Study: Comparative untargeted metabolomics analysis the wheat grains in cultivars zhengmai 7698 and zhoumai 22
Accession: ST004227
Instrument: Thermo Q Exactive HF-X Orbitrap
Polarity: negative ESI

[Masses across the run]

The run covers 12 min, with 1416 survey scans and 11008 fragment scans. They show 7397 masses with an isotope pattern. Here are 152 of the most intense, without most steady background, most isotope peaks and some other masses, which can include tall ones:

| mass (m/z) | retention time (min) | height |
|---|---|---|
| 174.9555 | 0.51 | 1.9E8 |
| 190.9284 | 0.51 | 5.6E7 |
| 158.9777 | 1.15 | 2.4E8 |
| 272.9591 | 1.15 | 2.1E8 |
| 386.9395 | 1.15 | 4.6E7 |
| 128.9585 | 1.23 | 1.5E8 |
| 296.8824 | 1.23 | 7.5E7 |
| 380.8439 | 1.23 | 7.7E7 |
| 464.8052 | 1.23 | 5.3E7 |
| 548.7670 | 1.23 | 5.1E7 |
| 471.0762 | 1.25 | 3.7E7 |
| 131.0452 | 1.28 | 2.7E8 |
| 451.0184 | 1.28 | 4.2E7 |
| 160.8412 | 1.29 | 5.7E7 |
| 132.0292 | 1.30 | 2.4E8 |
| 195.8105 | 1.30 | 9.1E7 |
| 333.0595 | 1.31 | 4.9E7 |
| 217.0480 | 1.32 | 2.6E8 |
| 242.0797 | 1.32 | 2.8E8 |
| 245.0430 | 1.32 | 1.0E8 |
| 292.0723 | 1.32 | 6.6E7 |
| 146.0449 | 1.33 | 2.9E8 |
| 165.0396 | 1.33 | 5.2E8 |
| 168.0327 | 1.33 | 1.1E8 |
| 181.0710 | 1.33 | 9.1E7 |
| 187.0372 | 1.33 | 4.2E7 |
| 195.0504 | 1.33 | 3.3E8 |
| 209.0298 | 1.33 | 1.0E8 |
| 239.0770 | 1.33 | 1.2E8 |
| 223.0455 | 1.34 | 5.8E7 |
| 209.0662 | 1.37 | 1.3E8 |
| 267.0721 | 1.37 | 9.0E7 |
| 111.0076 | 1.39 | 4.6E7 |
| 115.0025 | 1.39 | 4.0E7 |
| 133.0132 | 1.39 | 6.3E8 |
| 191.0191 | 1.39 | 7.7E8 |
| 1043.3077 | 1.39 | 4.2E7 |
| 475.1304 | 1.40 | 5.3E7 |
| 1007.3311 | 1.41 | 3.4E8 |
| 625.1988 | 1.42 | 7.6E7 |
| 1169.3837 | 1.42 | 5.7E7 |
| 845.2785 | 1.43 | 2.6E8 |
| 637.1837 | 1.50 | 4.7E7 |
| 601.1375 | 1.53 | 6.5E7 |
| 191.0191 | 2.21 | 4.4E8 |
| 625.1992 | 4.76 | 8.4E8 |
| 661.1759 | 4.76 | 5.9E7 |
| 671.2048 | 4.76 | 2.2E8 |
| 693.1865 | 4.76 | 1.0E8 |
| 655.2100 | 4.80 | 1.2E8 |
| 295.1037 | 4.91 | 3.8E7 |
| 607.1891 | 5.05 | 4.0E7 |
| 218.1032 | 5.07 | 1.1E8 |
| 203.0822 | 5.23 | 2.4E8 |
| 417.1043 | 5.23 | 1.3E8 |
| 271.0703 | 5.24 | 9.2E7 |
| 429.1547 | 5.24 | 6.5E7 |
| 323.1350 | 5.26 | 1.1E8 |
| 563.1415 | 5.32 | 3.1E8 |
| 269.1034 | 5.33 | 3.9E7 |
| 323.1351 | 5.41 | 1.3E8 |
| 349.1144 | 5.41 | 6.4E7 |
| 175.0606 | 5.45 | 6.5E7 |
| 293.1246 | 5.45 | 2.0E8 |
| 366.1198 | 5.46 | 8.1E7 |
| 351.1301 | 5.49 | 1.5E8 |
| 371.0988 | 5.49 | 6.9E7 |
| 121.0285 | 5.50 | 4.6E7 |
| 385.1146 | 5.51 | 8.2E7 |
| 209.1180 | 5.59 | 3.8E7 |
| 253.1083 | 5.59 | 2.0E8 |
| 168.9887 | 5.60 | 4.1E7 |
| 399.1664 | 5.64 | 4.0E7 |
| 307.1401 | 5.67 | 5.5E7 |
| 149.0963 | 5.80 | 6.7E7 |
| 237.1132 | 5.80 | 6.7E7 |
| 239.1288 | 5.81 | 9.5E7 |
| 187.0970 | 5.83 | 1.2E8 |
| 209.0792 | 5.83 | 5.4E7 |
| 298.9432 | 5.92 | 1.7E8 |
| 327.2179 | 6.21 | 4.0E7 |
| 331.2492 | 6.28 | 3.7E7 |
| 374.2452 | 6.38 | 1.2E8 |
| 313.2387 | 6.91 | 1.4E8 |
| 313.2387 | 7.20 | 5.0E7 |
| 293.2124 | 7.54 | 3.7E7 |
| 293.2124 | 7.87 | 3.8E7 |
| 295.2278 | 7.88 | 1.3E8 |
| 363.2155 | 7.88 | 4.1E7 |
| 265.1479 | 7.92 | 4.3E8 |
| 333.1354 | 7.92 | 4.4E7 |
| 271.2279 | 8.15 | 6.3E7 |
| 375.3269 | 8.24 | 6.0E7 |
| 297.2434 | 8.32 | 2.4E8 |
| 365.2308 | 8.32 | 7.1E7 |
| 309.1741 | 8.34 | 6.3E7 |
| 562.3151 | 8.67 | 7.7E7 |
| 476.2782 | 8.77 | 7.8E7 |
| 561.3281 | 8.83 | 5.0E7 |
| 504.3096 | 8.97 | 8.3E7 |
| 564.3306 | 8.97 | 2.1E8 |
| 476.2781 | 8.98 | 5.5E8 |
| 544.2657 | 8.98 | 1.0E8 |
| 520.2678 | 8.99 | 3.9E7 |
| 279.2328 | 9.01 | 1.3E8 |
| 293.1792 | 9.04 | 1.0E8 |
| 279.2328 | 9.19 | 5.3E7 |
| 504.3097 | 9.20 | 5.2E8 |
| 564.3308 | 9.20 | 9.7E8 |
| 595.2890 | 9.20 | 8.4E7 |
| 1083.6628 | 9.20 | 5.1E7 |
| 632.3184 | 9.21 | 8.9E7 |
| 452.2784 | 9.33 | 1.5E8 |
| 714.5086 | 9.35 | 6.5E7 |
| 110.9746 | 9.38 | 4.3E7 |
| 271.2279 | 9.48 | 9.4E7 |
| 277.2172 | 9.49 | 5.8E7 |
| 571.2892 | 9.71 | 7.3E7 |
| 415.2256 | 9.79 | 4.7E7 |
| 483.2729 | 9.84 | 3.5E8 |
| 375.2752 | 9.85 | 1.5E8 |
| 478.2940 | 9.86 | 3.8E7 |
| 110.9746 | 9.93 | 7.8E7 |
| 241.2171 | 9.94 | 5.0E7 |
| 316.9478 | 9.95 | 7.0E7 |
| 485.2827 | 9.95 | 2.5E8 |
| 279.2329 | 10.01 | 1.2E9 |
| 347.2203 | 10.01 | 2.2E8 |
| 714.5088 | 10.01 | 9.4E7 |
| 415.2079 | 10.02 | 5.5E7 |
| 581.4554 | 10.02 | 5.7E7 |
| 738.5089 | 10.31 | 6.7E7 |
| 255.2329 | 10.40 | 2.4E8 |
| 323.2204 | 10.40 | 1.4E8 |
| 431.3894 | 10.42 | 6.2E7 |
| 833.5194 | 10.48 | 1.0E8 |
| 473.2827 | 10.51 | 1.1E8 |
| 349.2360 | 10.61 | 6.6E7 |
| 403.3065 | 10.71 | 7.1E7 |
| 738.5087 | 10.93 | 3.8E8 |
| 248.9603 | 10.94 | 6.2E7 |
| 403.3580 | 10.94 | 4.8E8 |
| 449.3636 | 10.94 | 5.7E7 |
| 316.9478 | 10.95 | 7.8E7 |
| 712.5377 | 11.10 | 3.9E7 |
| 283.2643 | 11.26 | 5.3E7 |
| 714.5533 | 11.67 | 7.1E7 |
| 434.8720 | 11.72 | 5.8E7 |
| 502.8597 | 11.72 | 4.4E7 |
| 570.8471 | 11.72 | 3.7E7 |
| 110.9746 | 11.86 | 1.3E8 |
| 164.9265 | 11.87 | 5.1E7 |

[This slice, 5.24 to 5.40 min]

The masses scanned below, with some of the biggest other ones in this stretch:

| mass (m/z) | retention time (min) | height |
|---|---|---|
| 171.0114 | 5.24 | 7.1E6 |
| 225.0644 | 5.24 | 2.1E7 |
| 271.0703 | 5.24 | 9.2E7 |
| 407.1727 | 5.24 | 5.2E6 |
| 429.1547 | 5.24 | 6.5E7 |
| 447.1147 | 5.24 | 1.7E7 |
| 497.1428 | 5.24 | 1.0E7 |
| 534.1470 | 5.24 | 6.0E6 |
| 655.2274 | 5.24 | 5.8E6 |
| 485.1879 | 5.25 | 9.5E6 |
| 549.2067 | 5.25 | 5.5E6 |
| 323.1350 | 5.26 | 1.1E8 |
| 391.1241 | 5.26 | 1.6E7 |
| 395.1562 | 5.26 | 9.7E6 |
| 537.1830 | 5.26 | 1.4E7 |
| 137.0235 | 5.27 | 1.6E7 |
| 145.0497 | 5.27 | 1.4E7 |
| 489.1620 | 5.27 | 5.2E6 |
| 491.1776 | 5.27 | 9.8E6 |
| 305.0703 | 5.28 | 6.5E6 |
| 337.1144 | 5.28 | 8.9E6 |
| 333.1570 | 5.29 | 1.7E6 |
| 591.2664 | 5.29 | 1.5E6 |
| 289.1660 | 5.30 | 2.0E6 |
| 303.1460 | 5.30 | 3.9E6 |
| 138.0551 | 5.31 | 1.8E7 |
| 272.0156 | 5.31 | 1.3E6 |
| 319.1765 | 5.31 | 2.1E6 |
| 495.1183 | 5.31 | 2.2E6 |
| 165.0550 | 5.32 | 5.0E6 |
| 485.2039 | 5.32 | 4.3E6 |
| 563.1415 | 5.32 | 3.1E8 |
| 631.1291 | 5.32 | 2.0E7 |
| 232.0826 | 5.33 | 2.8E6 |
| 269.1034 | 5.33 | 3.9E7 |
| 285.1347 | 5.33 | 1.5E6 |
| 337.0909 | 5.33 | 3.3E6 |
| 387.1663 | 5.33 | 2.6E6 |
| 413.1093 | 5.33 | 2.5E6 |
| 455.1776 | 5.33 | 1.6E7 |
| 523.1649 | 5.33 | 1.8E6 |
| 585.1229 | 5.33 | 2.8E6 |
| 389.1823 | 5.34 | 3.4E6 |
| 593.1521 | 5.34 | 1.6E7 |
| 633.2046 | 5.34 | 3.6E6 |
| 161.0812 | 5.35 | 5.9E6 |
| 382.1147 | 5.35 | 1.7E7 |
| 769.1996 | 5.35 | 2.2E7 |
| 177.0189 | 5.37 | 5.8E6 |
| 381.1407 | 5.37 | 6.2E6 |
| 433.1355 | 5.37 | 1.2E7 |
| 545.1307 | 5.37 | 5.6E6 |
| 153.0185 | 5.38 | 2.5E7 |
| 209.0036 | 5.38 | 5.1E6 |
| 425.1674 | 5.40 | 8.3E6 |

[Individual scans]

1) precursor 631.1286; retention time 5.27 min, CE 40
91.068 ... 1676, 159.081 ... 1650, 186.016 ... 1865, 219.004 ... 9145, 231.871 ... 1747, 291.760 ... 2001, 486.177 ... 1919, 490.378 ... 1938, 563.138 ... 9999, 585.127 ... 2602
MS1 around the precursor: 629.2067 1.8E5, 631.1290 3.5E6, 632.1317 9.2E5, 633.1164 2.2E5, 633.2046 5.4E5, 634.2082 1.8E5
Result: Ion formula C27H28NaO16-; adduct and structure open. This ion alone may not settle the call. Confidence 0.97.
Peak formulas, by exact mass:
  m/z 563.138 C26H27O14- loss of CHNaO2
  m/z 186.016 C7H6O6-•
  m/z 159.081 C11H11O-

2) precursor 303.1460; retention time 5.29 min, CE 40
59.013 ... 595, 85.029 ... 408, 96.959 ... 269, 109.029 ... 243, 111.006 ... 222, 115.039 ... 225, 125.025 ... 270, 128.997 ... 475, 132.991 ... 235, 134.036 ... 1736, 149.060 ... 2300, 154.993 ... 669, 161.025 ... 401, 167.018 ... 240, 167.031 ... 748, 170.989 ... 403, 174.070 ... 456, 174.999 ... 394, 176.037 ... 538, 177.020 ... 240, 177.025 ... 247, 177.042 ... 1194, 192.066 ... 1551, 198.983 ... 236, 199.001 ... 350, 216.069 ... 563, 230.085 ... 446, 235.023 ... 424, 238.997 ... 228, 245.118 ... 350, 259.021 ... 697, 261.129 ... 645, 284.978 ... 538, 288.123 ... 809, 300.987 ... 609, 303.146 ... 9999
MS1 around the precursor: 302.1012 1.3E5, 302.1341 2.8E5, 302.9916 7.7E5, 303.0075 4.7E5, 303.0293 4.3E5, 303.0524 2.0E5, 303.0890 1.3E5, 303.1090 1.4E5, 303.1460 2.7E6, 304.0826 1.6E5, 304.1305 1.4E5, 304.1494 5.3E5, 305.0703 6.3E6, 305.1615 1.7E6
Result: Likely formula C15H20N4O3 ([M-H]-, ion C15H19N4O3-).

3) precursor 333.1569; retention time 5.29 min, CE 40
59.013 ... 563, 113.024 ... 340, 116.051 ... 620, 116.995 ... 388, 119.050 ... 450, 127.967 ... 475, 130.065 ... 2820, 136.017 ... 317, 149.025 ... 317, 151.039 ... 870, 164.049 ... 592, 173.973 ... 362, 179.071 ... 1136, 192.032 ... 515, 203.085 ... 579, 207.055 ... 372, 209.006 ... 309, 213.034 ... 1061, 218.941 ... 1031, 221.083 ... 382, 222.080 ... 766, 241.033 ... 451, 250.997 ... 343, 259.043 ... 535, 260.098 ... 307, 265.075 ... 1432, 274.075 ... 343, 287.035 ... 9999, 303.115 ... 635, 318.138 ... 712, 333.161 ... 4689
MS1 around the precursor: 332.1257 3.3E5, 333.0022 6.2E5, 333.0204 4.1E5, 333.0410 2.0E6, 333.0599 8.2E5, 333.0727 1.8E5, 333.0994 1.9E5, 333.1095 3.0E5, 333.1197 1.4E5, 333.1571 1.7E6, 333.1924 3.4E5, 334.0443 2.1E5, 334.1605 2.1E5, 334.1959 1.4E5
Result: Not annotated. The spectrum may be mixed.

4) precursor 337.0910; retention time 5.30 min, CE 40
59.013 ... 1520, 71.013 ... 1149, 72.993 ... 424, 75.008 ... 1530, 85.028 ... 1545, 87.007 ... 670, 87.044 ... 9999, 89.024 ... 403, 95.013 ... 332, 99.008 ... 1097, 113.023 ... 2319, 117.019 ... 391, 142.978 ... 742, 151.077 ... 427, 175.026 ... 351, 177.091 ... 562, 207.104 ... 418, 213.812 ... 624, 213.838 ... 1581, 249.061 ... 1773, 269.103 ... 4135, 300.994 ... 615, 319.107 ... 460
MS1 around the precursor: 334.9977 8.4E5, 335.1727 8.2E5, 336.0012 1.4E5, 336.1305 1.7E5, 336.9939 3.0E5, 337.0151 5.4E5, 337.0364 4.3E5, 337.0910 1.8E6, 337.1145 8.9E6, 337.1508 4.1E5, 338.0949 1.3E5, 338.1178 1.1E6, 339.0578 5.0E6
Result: Likely formula C13H18O6 ([M-H+HCOONa]-, ion C14H18NaO8-). This ion alone may not settle the call. Confidence 0.86. The spectrum may be mixed.
Peak formulas, by exact mass:
  m/z 177.091 C11H13O2- loss of C3H5NaO6
  m/z 113.023 C5H5O3-
  m/z 99.008 C4H3O3-
  m/z 89.024 C3H5O3-
  m/z 87.044 C4H7O2-
  m/z 87.007 C3H3O3-
  m/z 85.028 C4H5O2-
  m/z 75.008 C2H3O3-
  m/z 72.993 C2HO3-
  m/z 71.013 C3H3O2-
  m/z 59.013 C2H3O2-

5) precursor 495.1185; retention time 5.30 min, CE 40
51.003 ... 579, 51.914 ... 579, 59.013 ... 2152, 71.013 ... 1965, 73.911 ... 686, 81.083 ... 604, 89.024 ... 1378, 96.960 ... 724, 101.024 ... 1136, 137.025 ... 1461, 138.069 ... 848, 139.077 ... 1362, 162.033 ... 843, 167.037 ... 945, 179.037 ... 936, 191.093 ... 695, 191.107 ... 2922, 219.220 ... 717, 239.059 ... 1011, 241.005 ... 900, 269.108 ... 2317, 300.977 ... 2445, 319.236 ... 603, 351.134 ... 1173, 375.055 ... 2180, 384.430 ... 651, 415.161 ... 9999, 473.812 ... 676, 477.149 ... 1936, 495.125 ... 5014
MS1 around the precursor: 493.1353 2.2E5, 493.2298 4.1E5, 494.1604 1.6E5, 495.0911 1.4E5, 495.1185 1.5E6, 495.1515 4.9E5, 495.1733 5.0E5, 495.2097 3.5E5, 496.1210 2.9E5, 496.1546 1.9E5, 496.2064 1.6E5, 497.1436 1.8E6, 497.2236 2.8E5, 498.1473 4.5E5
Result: Not annotated.

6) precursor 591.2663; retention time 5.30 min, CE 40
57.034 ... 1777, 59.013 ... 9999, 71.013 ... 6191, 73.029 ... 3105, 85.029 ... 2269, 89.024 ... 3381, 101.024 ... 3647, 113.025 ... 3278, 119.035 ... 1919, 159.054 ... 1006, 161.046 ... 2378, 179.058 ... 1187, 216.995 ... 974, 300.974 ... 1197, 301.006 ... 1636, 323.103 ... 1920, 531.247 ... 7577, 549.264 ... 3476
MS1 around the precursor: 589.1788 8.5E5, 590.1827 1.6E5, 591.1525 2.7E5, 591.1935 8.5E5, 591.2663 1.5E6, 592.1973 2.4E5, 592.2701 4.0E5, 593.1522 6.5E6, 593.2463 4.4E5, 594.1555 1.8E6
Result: Ion formula C27H43O14-; adduct and structure open. Confidence 1.00.
Peak formulas, by exact mass:
  m/z 119.035 C4H7O4-
  m/z 101.024 C4H5O3-
  m/z 89.024 C3H5O3-
  m/z 85.029 C4H5O2-
  m/z 73.029 C3H5O2-
  m/z 71.013 C3H3O2-
  m/z 59.013 C2H3O2-
  m/z 57.034 C3H5O-

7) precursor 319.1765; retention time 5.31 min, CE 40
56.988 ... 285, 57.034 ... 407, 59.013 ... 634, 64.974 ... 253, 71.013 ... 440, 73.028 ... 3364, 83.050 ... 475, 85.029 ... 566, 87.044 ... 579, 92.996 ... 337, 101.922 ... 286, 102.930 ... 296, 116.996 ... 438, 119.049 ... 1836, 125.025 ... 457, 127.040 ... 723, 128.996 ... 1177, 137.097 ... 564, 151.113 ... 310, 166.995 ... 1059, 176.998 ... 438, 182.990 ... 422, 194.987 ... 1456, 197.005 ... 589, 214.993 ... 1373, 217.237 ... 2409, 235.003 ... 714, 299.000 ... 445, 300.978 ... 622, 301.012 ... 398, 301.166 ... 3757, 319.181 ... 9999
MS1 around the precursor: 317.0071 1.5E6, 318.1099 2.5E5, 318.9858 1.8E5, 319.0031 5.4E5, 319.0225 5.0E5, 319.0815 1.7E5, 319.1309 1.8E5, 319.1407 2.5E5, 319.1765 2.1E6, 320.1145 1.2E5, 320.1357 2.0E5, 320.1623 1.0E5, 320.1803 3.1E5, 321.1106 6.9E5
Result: No confident match or formula.

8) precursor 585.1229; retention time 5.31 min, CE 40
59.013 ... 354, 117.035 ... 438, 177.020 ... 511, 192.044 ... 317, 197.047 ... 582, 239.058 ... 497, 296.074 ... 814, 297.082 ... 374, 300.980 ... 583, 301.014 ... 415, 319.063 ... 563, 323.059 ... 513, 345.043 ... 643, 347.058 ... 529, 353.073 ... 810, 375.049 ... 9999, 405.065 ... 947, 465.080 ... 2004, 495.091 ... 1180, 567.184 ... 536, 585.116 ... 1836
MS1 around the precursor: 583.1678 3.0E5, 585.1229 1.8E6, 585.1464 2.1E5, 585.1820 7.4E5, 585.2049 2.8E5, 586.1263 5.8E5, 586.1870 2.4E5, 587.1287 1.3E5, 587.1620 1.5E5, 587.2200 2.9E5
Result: Ion formula C26H26NaO14-; adduct and structure open. This ion alone may not settle the call.

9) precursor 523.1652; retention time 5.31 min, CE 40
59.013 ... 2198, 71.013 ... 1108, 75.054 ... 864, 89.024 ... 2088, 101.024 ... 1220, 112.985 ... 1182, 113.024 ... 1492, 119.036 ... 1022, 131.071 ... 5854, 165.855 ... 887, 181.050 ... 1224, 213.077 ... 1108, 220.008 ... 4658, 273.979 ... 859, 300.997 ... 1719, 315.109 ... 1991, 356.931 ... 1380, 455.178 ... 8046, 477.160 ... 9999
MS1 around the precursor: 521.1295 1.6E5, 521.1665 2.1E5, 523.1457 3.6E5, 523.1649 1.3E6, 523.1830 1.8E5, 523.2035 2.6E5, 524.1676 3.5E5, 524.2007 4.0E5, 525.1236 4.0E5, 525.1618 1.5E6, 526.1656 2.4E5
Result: Tentative composition C21H31O15-. This ion alone may not settle the call. Confidence 0.79.
Peak formulas, by exact mass:
  m/z 477.160 C20H29O13- loss of CH2O2
  m/z 131.071 C6H11O3-
  m/z 113.024 C5H5O3-
  m/z 101.024 C4H5O3-
  m/z 89.024 C3H5O3-
  m/z 71.013 C3H3O2-
  m/z 59.013 C2H3O2-

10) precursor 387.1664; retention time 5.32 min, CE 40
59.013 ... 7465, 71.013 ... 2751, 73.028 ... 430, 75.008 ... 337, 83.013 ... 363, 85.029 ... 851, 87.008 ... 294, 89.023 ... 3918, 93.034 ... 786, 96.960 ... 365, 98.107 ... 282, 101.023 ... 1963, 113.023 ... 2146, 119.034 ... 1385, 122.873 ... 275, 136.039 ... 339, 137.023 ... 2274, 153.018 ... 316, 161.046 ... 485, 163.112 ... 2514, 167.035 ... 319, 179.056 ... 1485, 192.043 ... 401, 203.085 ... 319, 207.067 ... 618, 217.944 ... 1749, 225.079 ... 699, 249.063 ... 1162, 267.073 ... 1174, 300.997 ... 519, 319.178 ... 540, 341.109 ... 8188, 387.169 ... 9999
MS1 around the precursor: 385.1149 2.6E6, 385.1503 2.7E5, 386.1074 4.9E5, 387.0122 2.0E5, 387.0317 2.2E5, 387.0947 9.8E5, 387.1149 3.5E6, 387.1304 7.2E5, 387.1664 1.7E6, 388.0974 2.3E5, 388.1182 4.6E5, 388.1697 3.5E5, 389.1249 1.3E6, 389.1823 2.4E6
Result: No confident match or formula. The spectrum may be mixed.

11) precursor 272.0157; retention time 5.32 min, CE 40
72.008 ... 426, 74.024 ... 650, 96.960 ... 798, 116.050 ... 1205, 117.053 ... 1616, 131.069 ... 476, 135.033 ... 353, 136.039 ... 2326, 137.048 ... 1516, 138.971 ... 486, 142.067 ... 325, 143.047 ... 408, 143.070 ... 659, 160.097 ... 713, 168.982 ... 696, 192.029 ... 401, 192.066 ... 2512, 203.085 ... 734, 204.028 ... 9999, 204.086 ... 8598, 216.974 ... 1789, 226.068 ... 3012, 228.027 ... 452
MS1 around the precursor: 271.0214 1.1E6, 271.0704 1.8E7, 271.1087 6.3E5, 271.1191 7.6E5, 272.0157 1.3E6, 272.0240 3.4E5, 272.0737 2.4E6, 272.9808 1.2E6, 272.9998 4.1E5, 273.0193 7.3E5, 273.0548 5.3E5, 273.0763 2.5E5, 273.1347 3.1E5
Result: No confident match or formula. The spectrum may be mixed.

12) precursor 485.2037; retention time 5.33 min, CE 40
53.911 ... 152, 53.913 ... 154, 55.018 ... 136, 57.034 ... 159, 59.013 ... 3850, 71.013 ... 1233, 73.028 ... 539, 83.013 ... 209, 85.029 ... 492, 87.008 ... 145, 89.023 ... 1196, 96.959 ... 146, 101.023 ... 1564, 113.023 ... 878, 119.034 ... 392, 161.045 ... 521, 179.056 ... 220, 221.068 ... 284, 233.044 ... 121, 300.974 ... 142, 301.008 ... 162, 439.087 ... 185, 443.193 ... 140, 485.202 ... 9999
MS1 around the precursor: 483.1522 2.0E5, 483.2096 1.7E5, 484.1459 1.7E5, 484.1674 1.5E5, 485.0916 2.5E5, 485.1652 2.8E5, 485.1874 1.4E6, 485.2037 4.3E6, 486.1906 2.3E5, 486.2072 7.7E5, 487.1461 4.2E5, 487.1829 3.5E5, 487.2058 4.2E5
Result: Likely formula C23H34O11 ([M-H]-, ion C23H33O11-). Confidence 0.76.
Peak formulas, by exact mass:
  m/z 485.202 C23H33O11- precursor
  m/z 179.056 C6H11O6-
  m/z 119.034 C4H7O4-
  m/z 113.023 C5H5O3-
  m/z 101.023 C4H5O3-
  m/z 89.023 C3H5O3-
  m/z 85.029 C4H5O2-
  m/z 83.013 C4H3O2-
  m/z 73.028 C3H5O2-
  m/z 71.013 C3H3O2-
  m/z 59.013 C2H3O2-
  m/z 57.034 C3H5O-

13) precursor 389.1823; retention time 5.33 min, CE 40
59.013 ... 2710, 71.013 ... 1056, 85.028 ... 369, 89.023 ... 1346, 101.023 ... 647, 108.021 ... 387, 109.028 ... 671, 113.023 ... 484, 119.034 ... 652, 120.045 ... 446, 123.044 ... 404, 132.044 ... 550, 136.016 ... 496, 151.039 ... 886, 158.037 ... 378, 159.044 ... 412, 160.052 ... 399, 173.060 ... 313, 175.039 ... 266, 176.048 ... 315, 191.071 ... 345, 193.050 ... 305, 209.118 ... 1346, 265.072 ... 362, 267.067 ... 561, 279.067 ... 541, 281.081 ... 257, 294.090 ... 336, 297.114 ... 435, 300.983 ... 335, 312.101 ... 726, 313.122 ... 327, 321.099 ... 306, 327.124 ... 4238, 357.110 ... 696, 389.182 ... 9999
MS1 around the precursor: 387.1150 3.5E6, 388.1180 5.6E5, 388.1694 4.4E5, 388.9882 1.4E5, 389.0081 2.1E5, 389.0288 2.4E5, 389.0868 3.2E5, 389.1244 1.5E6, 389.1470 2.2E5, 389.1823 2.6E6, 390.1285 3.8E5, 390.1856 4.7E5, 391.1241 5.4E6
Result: Mass differences fit C6H12O6 to 209.118. The spectrum may be mixed.

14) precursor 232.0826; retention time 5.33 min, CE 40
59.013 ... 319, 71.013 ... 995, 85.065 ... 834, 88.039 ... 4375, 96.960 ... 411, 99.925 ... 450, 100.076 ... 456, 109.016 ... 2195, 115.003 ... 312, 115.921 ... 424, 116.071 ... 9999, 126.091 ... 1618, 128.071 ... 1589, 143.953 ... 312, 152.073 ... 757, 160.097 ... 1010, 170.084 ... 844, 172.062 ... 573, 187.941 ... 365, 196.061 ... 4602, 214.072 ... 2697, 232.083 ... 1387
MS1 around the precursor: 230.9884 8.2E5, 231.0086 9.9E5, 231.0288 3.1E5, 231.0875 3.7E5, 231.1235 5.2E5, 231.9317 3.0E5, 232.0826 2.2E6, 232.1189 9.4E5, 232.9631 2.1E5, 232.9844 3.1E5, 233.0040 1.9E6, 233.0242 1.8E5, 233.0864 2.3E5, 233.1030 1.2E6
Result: [M-H]- of C9H15NO6, probably CC(C)C(NC(=O)C(O)CC(=O)O)C(=O)O. Confidence 0.74. Class: Carboxylic acids and derivatives.
Candidates for C9H15NO6 [M-H]-, with the chance of each:
  CC(C)C(NC(=O)C(O)CC(=O)O)C(=O)O, p=0.74
  not listed, p=0.26
Peak formulas, by exact mass:
  m/z 232.083 C9H14NO6- precursor
  m/z 160.097 C7H14NO3- loss of C2O3
  m/z 128.071 C6H10NO2- loss of C3H4O4
  m/z 126.091 C7H12NO- loss of C2H2O5
  m/z 116.071 C5H10NO2- from *NC(C(=O)O)C(C)C
  m/z 109.016 C5H3NO2-•
  m/z 100.076 C5H10NO- loss of C4H4O5
  m/z 88.039 C3H6NO2- loss of C6H8O4
  m/z 85.065 C5H9O- loss of C4H5NO5
  m/z 71.013 C3H3O2- loss of C6H11NO4

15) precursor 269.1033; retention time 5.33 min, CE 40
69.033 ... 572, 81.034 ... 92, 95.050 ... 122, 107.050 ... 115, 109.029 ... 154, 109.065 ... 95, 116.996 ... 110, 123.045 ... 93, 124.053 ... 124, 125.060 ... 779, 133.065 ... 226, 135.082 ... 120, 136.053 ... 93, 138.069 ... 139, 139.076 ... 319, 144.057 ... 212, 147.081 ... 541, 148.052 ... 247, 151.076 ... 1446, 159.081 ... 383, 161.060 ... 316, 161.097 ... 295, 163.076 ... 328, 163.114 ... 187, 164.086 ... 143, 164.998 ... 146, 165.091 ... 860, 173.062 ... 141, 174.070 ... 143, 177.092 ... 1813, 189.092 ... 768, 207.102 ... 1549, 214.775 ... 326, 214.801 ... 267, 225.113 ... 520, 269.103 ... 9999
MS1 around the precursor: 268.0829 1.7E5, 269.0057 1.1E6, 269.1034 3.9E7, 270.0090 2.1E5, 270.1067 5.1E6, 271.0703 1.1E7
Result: Elutes with scan 4, and the two masses fit one molecule, C13H18O6, as [M-H+HCOONa]- there and [M-H]- here. Going by this scan only: Mass differences fit CO2 to 225.113.

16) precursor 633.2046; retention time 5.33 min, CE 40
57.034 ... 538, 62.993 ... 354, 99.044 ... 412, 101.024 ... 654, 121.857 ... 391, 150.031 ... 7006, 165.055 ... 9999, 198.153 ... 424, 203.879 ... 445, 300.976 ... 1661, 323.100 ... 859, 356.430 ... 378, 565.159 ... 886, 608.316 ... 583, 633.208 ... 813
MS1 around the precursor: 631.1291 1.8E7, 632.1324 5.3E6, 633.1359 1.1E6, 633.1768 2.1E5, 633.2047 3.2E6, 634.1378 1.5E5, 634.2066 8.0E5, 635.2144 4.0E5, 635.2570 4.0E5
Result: Tentative composition C27H37O17-. Confidence 0.51.
Peak formulas, by exact mass:
  m/z 165.055 C9H9O3-
  m/z 150.031 C8H6O3-•
  m/z 101.024 C4H5O3-
  m/z 99.044 C5H7O2-
  m/z 57.034 C3H5O-

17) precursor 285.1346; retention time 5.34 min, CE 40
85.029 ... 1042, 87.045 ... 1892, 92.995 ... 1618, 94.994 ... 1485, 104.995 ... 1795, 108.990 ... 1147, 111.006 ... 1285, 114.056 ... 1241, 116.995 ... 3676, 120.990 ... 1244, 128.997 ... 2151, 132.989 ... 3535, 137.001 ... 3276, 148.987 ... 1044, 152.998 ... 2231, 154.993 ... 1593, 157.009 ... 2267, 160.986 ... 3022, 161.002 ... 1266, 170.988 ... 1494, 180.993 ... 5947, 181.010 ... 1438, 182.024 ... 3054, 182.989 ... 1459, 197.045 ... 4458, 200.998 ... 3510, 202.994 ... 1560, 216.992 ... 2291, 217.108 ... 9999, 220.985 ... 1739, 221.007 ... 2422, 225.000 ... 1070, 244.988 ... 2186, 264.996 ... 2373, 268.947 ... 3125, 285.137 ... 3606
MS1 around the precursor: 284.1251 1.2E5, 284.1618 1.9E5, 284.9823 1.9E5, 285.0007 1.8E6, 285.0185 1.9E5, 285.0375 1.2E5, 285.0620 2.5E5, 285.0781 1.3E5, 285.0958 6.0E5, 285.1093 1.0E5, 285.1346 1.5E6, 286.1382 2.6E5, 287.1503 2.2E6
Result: Tentative composition C15H17N4O2-. This ion alone may not settle the call. Some main peaks are unassigned, so the spectrum may be mixed. The spectrum may be mixed.

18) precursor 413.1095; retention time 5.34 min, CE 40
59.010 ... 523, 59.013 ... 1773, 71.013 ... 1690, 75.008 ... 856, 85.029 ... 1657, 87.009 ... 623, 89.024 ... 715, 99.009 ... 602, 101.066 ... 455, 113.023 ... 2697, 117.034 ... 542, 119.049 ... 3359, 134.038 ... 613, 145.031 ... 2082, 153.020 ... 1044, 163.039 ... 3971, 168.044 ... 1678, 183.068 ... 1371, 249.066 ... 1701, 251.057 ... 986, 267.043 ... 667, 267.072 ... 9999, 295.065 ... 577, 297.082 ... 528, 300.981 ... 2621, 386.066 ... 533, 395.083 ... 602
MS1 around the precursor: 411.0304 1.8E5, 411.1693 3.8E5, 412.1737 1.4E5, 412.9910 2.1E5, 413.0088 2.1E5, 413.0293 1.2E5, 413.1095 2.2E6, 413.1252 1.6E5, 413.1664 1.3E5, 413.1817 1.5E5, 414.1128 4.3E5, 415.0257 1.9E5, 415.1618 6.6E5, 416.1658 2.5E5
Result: Formula candidates: C20H18FN4O3S-, score 0.87. Under C20H18FN4O3S-: assigned product ions: 295.065 C12H12FN4O2S-, 251.057 C10H8FN4O3-, 183.068 C7H8FN4O-, 163.039 C9H7O3-, 153.020 C5H2FN4O-, 134.038 C3H8N3OS-, 119.049 C8H7O-, 113.023 C5H5O3-, 99.009 C4H3O3-, 89.024 C3H5O3-, 87.009 C3H3O3-, 85.029 C4H5O2-, 75.008 C2H3O3-, 71.013 C3H3O2-, 59.013 C2H3O2-.

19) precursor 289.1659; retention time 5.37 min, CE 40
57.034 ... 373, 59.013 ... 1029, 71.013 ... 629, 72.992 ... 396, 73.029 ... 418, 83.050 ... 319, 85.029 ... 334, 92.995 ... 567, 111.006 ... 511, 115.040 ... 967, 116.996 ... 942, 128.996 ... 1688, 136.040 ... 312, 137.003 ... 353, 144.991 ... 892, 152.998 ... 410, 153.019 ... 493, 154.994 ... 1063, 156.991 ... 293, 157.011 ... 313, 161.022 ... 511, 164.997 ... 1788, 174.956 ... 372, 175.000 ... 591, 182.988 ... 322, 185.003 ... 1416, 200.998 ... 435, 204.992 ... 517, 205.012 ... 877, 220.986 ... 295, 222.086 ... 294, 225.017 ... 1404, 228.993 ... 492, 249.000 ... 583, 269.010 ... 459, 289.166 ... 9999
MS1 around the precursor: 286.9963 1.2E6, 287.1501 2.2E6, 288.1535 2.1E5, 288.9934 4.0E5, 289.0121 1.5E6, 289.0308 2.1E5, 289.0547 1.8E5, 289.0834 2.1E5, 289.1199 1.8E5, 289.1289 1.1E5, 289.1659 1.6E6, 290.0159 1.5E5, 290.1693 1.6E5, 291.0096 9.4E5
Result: Unknown. The spectrum may be mixed.

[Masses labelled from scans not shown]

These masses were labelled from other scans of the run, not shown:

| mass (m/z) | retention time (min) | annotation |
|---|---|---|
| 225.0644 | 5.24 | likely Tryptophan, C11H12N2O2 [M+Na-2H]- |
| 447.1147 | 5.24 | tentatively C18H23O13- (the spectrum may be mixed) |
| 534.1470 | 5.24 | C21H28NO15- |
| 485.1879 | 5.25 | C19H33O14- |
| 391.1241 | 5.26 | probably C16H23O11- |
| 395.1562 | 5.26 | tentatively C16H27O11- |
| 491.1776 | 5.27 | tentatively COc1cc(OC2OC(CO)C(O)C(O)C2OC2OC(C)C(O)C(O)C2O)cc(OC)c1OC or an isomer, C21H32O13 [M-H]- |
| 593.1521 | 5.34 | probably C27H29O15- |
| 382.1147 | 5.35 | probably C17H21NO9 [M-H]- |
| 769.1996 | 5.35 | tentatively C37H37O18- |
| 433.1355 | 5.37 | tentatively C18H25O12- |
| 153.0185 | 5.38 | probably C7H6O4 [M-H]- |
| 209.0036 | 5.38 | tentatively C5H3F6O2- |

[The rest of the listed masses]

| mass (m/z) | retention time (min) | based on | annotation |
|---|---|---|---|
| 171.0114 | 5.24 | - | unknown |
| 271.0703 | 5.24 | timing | probably [M-H+HCOONa]- of the molecule that gives 225.0644 (likely Tryptophan) |
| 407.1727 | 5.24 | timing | probably [2M-H]- of the molecule that gives 225.0644 (likely Tryptophan) |
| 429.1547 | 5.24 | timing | probably [2M+Na-2H]- of the molecule that gives 225.0644 (likely Tryptophan) |
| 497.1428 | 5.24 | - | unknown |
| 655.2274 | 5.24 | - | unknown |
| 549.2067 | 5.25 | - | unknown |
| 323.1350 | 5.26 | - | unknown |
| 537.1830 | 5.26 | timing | probably [M+HCOO]- of the molecule that gives 491.1776 (C21H32O13) |
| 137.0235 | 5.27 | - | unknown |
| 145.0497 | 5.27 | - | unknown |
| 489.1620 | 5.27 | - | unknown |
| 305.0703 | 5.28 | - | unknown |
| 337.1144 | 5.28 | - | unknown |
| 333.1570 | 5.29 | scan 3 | unknown |
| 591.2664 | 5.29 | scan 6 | C27H43O14- |
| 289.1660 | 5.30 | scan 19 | unknown |
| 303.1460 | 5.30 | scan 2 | probably C15H20N4O3 [M-H]- |
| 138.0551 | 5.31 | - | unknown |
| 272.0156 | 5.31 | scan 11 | unknown |
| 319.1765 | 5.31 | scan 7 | unknown |
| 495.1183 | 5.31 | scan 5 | unknown |
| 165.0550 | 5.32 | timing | probably an in-source fragment of the molecule that gives 633.2046 (tentatively C27H37O17-) |
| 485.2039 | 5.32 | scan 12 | probably C23H34O11 [M-H]- |
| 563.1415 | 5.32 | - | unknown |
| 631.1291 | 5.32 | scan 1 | probably C27H28NaO16- |
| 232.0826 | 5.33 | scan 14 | likely CC(C)C(NC(=O)C(O)CC(=O)O)C(=O)O, C9H15NO6 [M-H]- |
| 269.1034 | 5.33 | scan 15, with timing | probably [M-H]- of the molecule that gives 337.0909 (C13H18O6) |
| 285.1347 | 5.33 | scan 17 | tentatively C15H17N4O2- (the spectrum may be mixed) |
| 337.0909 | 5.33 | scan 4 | probably C13H18O6 [M-H+HCOONa]- (the spectrum may be mixed) |
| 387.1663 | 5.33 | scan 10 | unknown |
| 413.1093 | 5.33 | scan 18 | unknown |
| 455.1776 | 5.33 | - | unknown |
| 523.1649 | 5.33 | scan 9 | tentatively C21H31O15- |
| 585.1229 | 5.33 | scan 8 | probably C26H26NaO14- |
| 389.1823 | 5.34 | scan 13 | unknown |
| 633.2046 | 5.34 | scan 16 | tentatively C27H37O17- |
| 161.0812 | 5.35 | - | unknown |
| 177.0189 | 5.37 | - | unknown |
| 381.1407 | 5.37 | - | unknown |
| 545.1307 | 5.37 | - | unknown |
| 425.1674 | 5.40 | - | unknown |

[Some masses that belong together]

- At 5.24 min, 4 masses probably come from one molecule, likely Tryptophan (C11H12N2O2): 225.0644 [M+Na-2H]-, 271.0703 [M-H+HCOONa]-, 407.1727 [2M-H]- and 429.1547 [2M+Na-2H]-.
- At 5.27 min, 2 masses probably come from one molecule, tentatively COc1cc(OC2OC(CO)C(O)C(O)C2OC2OC(C)C(O)C(O)C2O)cc(OC)c1OC or an isomer (C21H32O13): 491.1776 [M-H]- and 537.1830 [M+HCOO]-.
- At 5.33 min, 2 masses probably come from one molecule, C13H18O6: 337.0909 [M-H+HCOONa]- and 269.1034 [M-H]-.